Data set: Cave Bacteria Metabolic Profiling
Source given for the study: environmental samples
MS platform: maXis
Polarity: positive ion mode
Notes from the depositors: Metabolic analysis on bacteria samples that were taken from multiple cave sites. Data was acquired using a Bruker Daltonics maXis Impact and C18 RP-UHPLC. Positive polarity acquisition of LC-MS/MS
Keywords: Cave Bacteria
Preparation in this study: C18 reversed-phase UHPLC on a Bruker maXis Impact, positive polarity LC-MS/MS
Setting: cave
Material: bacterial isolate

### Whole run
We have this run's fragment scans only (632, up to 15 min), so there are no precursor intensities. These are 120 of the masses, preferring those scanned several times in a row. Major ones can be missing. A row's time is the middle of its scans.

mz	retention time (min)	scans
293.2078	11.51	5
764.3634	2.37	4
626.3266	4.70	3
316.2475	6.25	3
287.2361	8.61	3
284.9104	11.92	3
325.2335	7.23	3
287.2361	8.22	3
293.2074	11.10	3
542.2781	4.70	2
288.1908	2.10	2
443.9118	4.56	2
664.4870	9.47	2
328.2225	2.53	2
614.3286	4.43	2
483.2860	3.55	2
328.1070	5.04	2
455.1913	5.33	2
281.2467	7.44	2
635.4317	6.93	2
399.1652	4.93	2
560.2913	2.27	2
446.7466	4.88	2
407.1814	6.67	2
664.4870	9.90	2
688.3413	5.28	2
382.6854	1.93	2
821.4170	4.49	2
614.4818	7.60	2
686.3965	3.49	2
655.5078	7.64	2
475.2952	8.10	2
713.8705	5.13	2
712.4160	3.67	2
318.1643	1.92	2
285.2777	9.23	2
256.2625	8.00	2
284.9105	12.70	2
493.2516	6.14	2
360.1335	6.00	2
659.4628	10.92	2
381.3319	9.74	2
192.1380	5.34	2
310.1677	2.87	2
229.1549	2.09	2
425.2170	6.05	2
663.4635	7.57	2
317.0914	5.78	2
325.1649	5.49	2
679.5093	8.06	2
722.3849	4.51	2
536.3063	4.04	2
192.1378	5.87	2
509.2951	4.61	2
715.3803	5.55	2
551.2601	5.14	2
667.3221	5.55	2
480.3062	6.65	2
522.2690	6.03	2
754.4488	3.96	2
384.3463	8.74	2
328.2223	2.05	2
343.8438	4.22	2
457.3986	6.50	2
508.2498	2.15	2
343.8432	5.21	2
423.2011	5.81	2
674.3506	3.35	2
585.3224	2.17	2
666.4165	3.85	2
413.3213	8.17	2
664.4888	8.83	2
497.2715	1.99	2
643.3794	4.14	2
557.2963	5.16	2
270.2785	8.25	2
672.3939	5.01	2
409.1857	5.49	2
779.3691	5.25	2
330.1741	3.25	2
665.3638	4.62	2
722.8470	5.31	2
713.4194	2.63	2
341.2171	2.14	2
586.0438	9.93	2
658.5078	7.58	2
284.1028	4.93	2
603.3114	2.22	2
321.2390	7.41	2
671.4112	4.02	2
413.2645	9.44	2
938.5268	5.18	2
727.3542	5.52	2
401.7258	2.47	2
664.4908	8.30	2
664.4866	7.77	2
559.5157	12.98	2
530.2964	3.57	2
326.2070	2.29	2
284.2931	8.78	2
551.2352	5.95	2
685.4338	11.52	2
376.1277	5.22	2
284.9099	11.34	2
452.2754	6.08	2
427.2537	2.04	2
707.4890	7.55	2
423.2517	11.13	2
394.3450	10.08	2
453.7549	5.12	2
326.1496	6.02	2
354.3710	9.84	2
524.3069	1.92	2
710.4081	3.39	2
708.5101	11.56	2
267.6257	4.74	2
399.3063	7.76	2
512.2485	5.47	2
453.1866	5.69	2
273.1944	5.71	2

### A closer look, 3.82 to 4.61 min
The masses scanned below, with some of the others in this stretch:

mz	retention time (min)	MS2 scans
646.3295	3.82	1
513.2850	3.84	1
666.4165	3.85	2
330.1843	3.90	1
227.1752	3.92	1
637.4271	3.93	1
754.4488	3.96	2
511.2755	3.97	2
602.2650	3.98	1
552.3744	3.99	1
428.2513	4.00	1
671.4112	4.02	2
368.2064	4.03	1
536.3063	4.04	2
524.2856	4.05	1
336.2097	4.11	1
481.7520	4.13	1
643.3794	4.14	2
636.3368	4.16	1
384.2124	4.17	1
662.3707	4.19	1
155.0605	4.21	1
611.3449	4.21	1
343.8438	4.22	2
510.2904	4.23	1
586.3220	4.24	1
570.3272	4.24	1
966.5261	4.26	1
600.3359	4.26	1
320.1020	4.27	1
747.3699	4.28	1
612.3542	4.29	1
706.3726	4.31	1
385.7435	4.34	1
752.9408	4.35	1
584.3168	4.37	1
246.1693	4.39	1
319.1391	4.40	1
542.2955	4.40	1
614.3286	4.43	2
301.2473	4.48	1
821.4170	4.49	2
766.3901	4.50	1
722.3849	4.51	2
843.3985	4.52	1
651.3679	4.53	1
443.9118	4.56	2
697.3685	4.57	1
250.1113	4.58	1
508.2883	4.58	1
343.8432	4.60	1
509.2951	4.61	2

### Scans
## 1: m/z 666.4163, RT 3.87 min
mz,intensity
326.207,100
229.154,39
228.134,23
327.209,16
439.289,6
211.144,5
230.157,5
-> Ion C32H56N7O8+, likely [M+H]+ of C32H55N7O8; structure open. Estimated probability 0.72.
Fragment ions: 211.144 = C11H19N2O2+ | 228.134 = C10H18N3O3+ | 229.154 = C11H21N2O3+

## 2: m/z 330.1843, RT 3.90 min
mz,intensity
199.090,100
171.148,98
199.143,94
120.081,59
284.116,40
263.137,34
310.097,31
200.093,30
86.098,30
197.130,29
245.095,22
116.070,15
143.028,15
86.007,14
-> Fragments with one fitting formula: 116.070 C5H10NO2+, 86.098 C5H12N+. Formula candidates: C15H28N3O3S+ 0.13.

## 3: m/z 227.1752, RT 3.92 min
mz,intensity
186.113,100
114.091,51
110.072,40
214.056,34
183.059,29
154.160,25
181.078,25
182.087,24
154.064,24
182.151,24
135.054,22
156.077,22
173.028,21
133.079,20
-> Ion formula C12H23N2O2+; adduct and structure open. A better scan would help confirm this. Much of the strong signal is not assigned to this ion.

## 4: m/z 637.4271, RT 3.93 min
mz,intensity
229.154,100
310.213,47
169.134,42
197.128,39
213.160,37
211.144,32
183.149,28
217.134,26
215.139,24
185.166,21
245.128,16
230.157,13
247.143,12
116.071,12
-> Ion C32H57N6O7+, likely [M+H]+ of C32H56N6O7; structure open. Estimated probability 0.82.
Fragment ions: 116.071 = C5H10NO2+ | 169.134 = C9H17N2O+ | 183.149 = C10H19N2O+ | 185.166 = C10H21N2O+ | 197.128 = C10H17N2O2+ | 211.144 = C11H19N2O2+ | 213.160 = C11H21N2O2+ | 215.139 = C10H19N2O3+ | 217.134 = C13H17N2O+ | 229.154 = C11H21N2O3+ | 245.128 = C14H17N2O2+ | 247.143 = C14H19N2O2+ | 310.213 = C16H28N3O3+

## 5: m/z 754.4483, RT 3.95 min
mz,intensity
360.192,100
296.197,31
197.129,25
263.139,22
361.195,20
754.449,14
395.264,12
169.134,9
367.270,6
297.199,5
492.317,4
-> Ion C39H60N7O8+, likely [M+H]+ of C39H59N7O8; structure open. Estimated probability 0.88. Likely class: Polypeptides.
Chance of each structure for C39H59N7O8 [M+H]+: CC(C)C(N)C(=O)N1CCCC1C(=O)NC(C(=O)NC(C(=O)N1CCCC1C(=O)N1CCCC1C(=O)NC(Cc1ccccc1)C(=O)O)C(C)C)C(C)C (in silico), p=0.12 | something else, p=0.88
Fragment ions: 169.134 = C9H17N2O+ | 197.129 = C10H17N2O2+ | 263.139 = C14H19N2O3+ | 296.197 = C15H26N3O3+ | 754.449 = C39H60N7O8+ precursor

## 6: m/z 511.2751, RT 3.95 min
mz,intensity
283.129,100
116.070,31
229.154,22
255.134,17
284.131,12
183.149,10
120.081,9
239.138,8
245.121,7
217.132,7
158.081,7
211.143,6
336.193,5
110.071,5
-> Ion C24H39N4O8+, likely [M+H]+ of C24H38N4O8; structure open. Estimated probability 0.77.
Fragment ions: 110.071 = C5H8N3+ | 116.070 = C5H10NO2+ | 120.081 = C8H10N+ | 158.081 = C7H12NO3+ | 183.149 = C10H19N2O+ | 211.143 = C11H19N2O2+ | 217.132 = C13H17N2O+ | 229.154 = C11H21N2O3+ | 239.138 = C12H19N2O3+ | 255.134 = C12H19N2O4+ | 283.129 = C13H19N2O5+

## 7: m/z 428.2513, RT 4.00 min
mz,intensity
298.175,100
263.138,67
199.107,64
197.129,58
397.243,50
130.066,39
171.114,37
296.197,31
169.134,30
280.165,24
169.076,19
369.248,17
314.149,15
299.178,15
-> No annotation.

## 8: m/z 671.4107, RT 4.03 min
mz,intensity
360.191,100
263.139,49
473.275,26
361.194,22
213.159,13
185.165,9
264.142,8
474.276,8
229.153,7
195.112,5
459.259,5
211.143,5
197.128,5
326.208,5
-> Ion C35H55N6O7+, likely [M+H]+ of C35H54N6O7; structure open. A better scan would help confirm this. Estimated probability 0.81.
Fragment ions: 185.165 = C10H21N2O+ | 195.112 = C10H15N2O2+ | 197.128 = C10H17N2O2+ | 211.143 = C11H19N2O2+ | 213.159 = C11H21N2O2+ | 229.153 = C11H21N2O3+ | 263.139 = C14H19N2O3+

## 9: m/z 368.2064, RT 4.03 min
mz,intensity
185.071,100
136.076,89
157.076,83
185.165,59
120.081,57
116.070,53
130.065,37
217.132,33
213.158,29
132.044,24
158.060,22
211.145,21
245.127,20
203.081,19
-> Fragments with one fitting formula: 116.070 C5H10NO2+.

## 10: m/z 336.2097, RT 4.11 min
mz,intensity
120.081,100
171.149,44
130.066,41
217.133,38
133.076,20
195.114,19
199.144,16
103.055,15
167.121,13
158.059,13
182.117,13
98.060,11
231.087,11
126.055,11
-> Unassigned.

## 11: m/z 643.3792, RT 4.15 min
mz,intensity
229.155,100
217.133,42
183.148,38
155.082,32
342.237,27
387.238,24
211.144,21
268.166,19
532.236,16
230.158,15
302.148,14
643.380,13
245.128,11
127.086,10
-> Tentatively CCC(C)C(NC(=O)C1CCCN1C(=O)C(Cc1ccccc1)NC(=O)C1CCCN1C(=O)CN)C(=O)NC(CC(C)C)C(=O)O or a related isomer (C33H50N6O7, [M+H]+). Estimated probability 0.50. Likely class: Polypeptides.
Fragment ions: 127.086 = C6H11N2O+ | 155.082 = C7H11N2O2+ | 183.148 = C10H19N2O+ | 211.144 = C11H19N2O2+ | 217.133 = C13H17N2O+ | 229.155 = C11H21N2O3+ | 245.128 = C14H17N2O2+ | 268.166 = C13H22N3O3+ | 643.380 = C33H51N6O7+ precursor

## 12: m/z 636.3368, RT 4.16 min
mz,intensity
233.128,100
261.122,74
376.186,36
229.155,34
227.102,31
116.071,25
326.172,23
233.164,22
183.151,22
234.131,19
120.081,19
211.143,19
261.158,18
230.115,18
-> Fragments with one fitting formula: 116.071 C5H10NO2+.

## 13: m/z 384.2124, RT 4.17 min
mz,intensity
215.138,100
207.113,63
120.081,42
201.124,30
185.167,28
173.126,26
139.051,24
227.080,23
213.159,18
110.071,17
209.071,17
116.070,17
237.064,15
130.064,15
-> Fragments with one fitting formula: 116.070 C5H10NO2+. Formula candidates: C18H30N3O6+ 0.15.

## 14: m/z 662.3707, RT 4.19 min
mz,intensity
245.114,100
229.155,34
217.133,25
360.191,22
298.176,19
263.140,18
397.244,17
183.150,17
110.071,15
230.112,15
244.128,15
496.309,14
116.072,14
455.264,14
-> Fragments with one fitting formula: 116.072 C5H10NO2+.

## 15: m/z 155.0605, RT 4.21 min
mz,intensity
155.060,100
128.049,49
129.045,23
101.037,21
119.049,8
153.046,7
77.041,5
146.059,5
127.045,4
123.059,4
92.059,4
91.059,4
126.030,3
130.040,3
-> Ion C10H7N2+, likely [M+H]+ of C10H6N2; structure open. A better scan would help confirm this. Estimated probability 0.77.
Chance of each structure for C10H6N2 [M+H]+: 3,6-diazatricyclo[6.2.2.02,7]dodeca-1,3,5,7,9,11-hexaene, c1cnc2c3ccc(cc3)c2n1, p=0.11 | something else, p=0.89
Fragment ions: 101.037 = C8H5+ loss of C2H2N2 | 128.049 = C9H6N+ loss of HCN | 129.045 = C8H5N2+ loss of C2H2 | 155.060 = C10H7N2+ precursor

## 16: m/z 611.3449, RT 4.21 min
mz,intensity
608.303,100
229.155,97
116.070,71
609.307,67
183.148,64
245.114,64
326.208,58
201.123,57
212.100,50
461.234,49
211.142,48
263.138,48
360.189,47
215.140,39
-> Fragments with one fitting formula: 116.070 C5H10NO2+.

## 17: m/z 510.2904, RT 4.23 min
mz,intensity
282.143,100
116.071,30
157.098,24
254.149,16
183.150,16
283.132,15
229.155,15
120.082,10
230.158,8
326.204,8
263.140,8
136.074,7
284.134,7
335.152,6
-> Fragments with one fitting formula: 116.071 C5H10NO2+.

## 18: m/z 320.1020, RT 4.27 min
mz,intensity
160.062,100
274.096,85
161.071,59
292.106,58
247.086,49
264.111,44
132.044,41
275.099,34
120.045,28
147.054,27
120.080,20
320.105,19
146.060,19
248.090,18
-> Probably not a sample metabolite as such: calcium adduct ion, CaC12H21N2O4Na+. Estimated probability 0.50.

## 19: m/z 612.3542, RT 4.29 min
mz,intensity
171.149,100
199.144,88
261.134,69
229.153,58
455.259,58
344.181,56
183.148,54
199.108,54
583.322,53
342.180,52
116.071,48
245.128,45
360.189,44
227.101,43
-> Fragments with one fitting formula: 116.071 C5H10NO2+.

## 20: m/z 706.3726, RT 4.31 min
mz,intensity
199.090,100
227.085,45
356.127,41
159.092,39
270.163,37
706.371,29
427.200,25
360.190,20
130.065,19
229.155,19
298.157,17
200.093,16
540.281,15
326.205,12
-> Not annotated.

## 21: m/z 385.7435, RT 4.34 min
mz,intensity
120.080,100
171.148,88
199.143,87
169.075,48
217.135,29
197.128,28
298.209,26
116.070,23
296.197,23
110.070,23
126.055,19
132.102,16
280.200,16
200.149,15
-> Fragments with one fitting formula: 116.070 C5H10NO2+.

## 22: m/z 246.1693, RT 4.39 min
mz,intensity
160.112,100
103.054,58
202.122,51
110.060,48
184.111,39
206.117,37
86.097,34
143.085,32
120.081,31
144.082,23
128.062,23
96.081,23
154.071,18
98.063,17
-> Formula candidates: C12H24NO4+ 0.58. Assuming C12H24NO4+: assigned ions: 160.112 C11H14N+, 144.082 C10H10N+, 143.085 C11H11+, 120.081 C8H10N+, 110.060 C6H8NO+, 103.054 C8H7+, 96.081 C6H10N+, 86.097 C5H12N+.

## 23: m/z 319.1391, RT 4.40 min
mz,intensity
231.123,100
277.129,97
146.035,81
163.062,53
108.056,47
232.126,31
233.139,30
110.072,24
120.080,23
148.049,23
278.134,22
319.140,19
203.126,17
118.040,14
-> Ion C15H19N4O4+, likely [M+H]+ of C15H18N4O4; structure open. Estimated probability 0.81.
Fragment ions: 108.056 = C5H6N3+ | 110.072 = C5H8N3+ | 118.040 = C6H4N3+ | 120.080 = C8H10N+ | 146.035 = C7H4N3O+ | 148.049 = C7H6N3O+ | 163.062 = C7H7N4O+ | 231.123 = C12H15N4O+ loss of C3H4O3 | 233.139 = C12H17N4O+ loss of C3H2O3 | 277.129 = C13H17N4O3+ loss of C2H2O | 319.140 = C15H19N4O4+ precursor

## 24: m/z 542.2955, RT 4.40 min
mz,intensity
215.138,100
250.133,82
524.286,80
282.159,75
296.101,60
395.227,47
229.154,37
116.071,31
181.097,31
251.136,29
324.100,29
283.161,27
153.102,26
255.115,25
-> Neutral losses: H2O to 524.286. Fragments with one fitting formula: 116.071 C5H10NO2+.

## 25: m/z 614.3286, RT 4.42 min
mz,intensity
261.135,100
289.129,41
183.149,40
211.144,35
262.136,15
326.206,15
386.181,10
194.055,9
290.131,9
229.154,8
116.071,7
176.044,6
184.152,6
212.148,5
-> Best ion formula, uncertain: C30H44N7O7+. Estimated probability 0.57.
Fragment ions: 116.071 = C5H10NO2+ | 183.149 = C10H19N2O+ | 194.055 = C8H8N3O3+ | 211.144 = C11H19N2O2+ | 229.154 = C11H21N2O3+

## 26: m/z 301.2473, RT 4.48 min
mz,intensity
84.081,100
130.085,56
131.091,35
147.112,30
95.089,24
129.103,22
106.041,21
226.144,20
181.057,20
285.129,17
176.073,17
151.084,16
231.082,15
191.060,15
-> Likely Lys-C10:0, CCCCCCCCCC(=O)NC(CCCCN)C(=O)O or a close isomer (C16H32N2O3, [M+H]+). Much of the strong signal is not assigned to this ion.

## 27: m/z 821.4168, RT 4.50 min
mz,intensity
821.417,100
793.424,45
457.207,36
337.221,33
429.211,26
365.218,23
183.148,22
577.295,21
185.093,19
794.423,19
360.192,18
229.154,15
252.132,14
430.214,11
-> Ion C41H57N8O10+, likely [M+H]+ of C41H56N8O10; structure open. Estimated probability 0.80.
Fragment ions: 183.148 = C10H19N2O+ | 185.093 = C8H13N2O3+ | 793.424 = C40H57N8O9+ loss of CO | 821.417 = C41H57N8O10+ precursor

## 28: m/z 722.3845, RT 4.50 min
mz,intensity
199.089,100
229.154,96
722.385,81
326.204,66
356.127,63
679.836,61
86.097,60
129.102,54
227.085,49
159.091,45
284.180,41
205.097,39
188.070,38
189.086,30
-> Fragments with one fitting formula: 86.097 C5H12N+.

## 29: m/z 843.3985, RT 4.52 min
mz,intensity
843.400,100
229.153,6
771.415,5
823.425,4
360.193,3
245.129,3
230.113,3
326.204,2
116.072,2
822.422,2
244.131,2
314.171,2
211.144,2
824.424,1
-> Appears at about the same time as scan 27, and the two masses fit one molecule, C41H56N8O10, as [M+H]+ there and [M+Na]+ here. The ion is then C41H56N8NaO10+.
Fragment ions: 116.072 = C5H10NO2+ | 843.400 = C41H56N8NaO10+ precursor

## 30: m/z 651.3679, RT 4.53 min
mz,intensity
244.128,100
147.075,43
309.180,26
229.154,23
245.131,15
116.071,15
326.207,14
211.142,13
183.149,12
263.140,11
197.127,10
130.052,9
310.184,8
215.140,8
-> Ion C31H51N6O9+, likely [M+H]+ of C31H50N6O9; structure open. A better scan would help confirm this. Estimated probability 0.86.
Fragment ions: 116.071 = C5H10NO2+ | 147.075 = C5H11N2O3+ | 183.149 = C10H19N2O+ | 215.140 = C10H19N2O3+ | 229.154 = C11H21N2O3+

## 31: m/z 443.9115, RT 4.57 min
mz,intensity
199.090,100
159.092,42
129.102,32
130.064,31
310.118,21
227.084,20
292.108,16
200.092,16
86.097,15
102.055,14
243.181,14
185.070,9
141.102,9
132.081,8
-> Fragments with one fitting formula: 102.055 C4H8NO2+, 86.097 C5H12N+.

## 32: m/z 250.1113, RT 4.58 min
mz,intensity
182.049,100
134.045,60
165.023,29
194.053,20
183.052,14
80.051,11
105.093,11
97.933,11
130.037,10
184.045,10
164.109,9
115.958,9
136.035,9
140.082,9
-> Ion C11H16N5S+, likely [M+H]+ of C11H15N5S; structure open. A better scan would help confirm this. Estimated probability 0.77.
Chance of each structure for C11H15N5S [M+H]+: N-(3-methylbut-2-enyl)-2-methylsulfanyl-7H-purin-6-amine, CSc1nc(NCC=C(C)C)c2[nH]cnc2n1, p=0.26 | something else, p=0.74
Fragment ions: 80.051 = C5H6N+ | 134.045 = C5H4N5+ | 165.023 = C6H5N4S+ loss of C5H11N | 182.049 = C6H8N5S+ loss of C5H8

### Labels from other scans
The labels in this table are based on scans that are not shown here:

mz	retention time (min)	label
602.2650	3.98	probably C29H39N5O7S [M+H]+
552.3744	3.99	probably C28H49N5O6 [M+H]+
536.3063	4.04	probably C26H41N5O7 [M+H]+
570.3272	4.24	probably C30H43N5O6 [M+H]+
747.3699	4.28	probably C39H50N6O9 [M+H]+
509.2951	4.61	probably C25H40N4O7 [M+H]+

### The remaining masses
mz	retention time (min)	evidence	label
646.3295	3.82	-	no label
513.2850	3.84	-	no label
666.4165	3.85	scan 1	probably C32H55N7O8 [M+H]+
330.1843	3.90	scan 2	no label
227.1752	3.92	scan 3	probably C12H23N2O2+ (the spectrum may be mixed)
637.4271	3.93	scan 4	probably C32H56N6O7 [M+H]+
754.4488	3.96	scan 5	probably C39H59N7O8 [M+H]+
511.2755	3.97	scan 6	probably C24H38N4O8 [M+H]+
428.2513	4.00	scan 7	no label
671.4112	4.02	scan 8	probably C35H54N6O7 [M+H]+
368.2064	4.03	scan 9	no label
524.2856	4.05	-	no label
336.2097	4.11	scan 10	no label
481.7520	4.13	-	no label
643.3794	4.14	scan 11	tentatively CCC(C)C(NC(=O)C1CCCN1C(=O)C(Cc1ccccc1)NC(=O)C1CCCN1C(=O)CN)C(=O)NC(CC(C)C)C(=O)O or an isomer, C33H50N6O7 [M+H]+
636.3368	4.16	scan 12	no label
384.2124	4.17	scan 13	no label
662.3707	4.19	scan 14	no label
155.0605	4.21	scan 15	probably C10H6N2 [M+H]+
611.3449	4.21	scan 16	no label
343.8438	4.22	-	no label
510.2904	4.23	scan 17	no label
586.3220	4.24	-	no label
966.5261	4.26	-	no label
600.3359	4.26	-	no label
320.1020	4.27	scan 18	probably a calcium adduct ion
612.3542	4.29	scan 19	no label
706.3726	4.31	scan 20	no label
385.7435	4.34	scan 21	no label
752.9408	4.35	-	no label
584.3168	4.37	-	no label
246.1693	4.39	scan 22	no label
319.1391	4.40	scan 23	probably C15H18N4O4 [M+H]+
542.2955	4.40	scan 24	no label
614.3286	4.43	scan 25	tentatively C30H44N7O7+
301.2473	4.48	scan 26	likely Lys-C10:0 or an isomer, C16H32N2O3 [M+H]+ (the spectrum may be mixed)
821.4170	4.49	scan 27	probably C41H56N8O10 [M+H]+
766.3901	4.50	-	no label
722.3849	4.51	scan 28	no label
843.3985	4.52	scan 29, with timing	probably [M+Na]+ of the molecule that gives 821.4170 (C41H56N8O10)
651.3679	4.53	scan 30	probably C31H50N6O9 [M+H]+
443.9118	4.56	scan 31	no label
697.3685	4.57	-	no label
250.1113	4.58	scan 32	probably C11H15N5S [M+H]+
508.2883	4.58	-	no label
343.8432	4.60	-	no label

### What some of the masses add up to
- At 4.49 min, 2 masses probably come from one molecule, C41H56N8O10: 821.4170 [M+H]+ and 843.3985 [M+Na]+.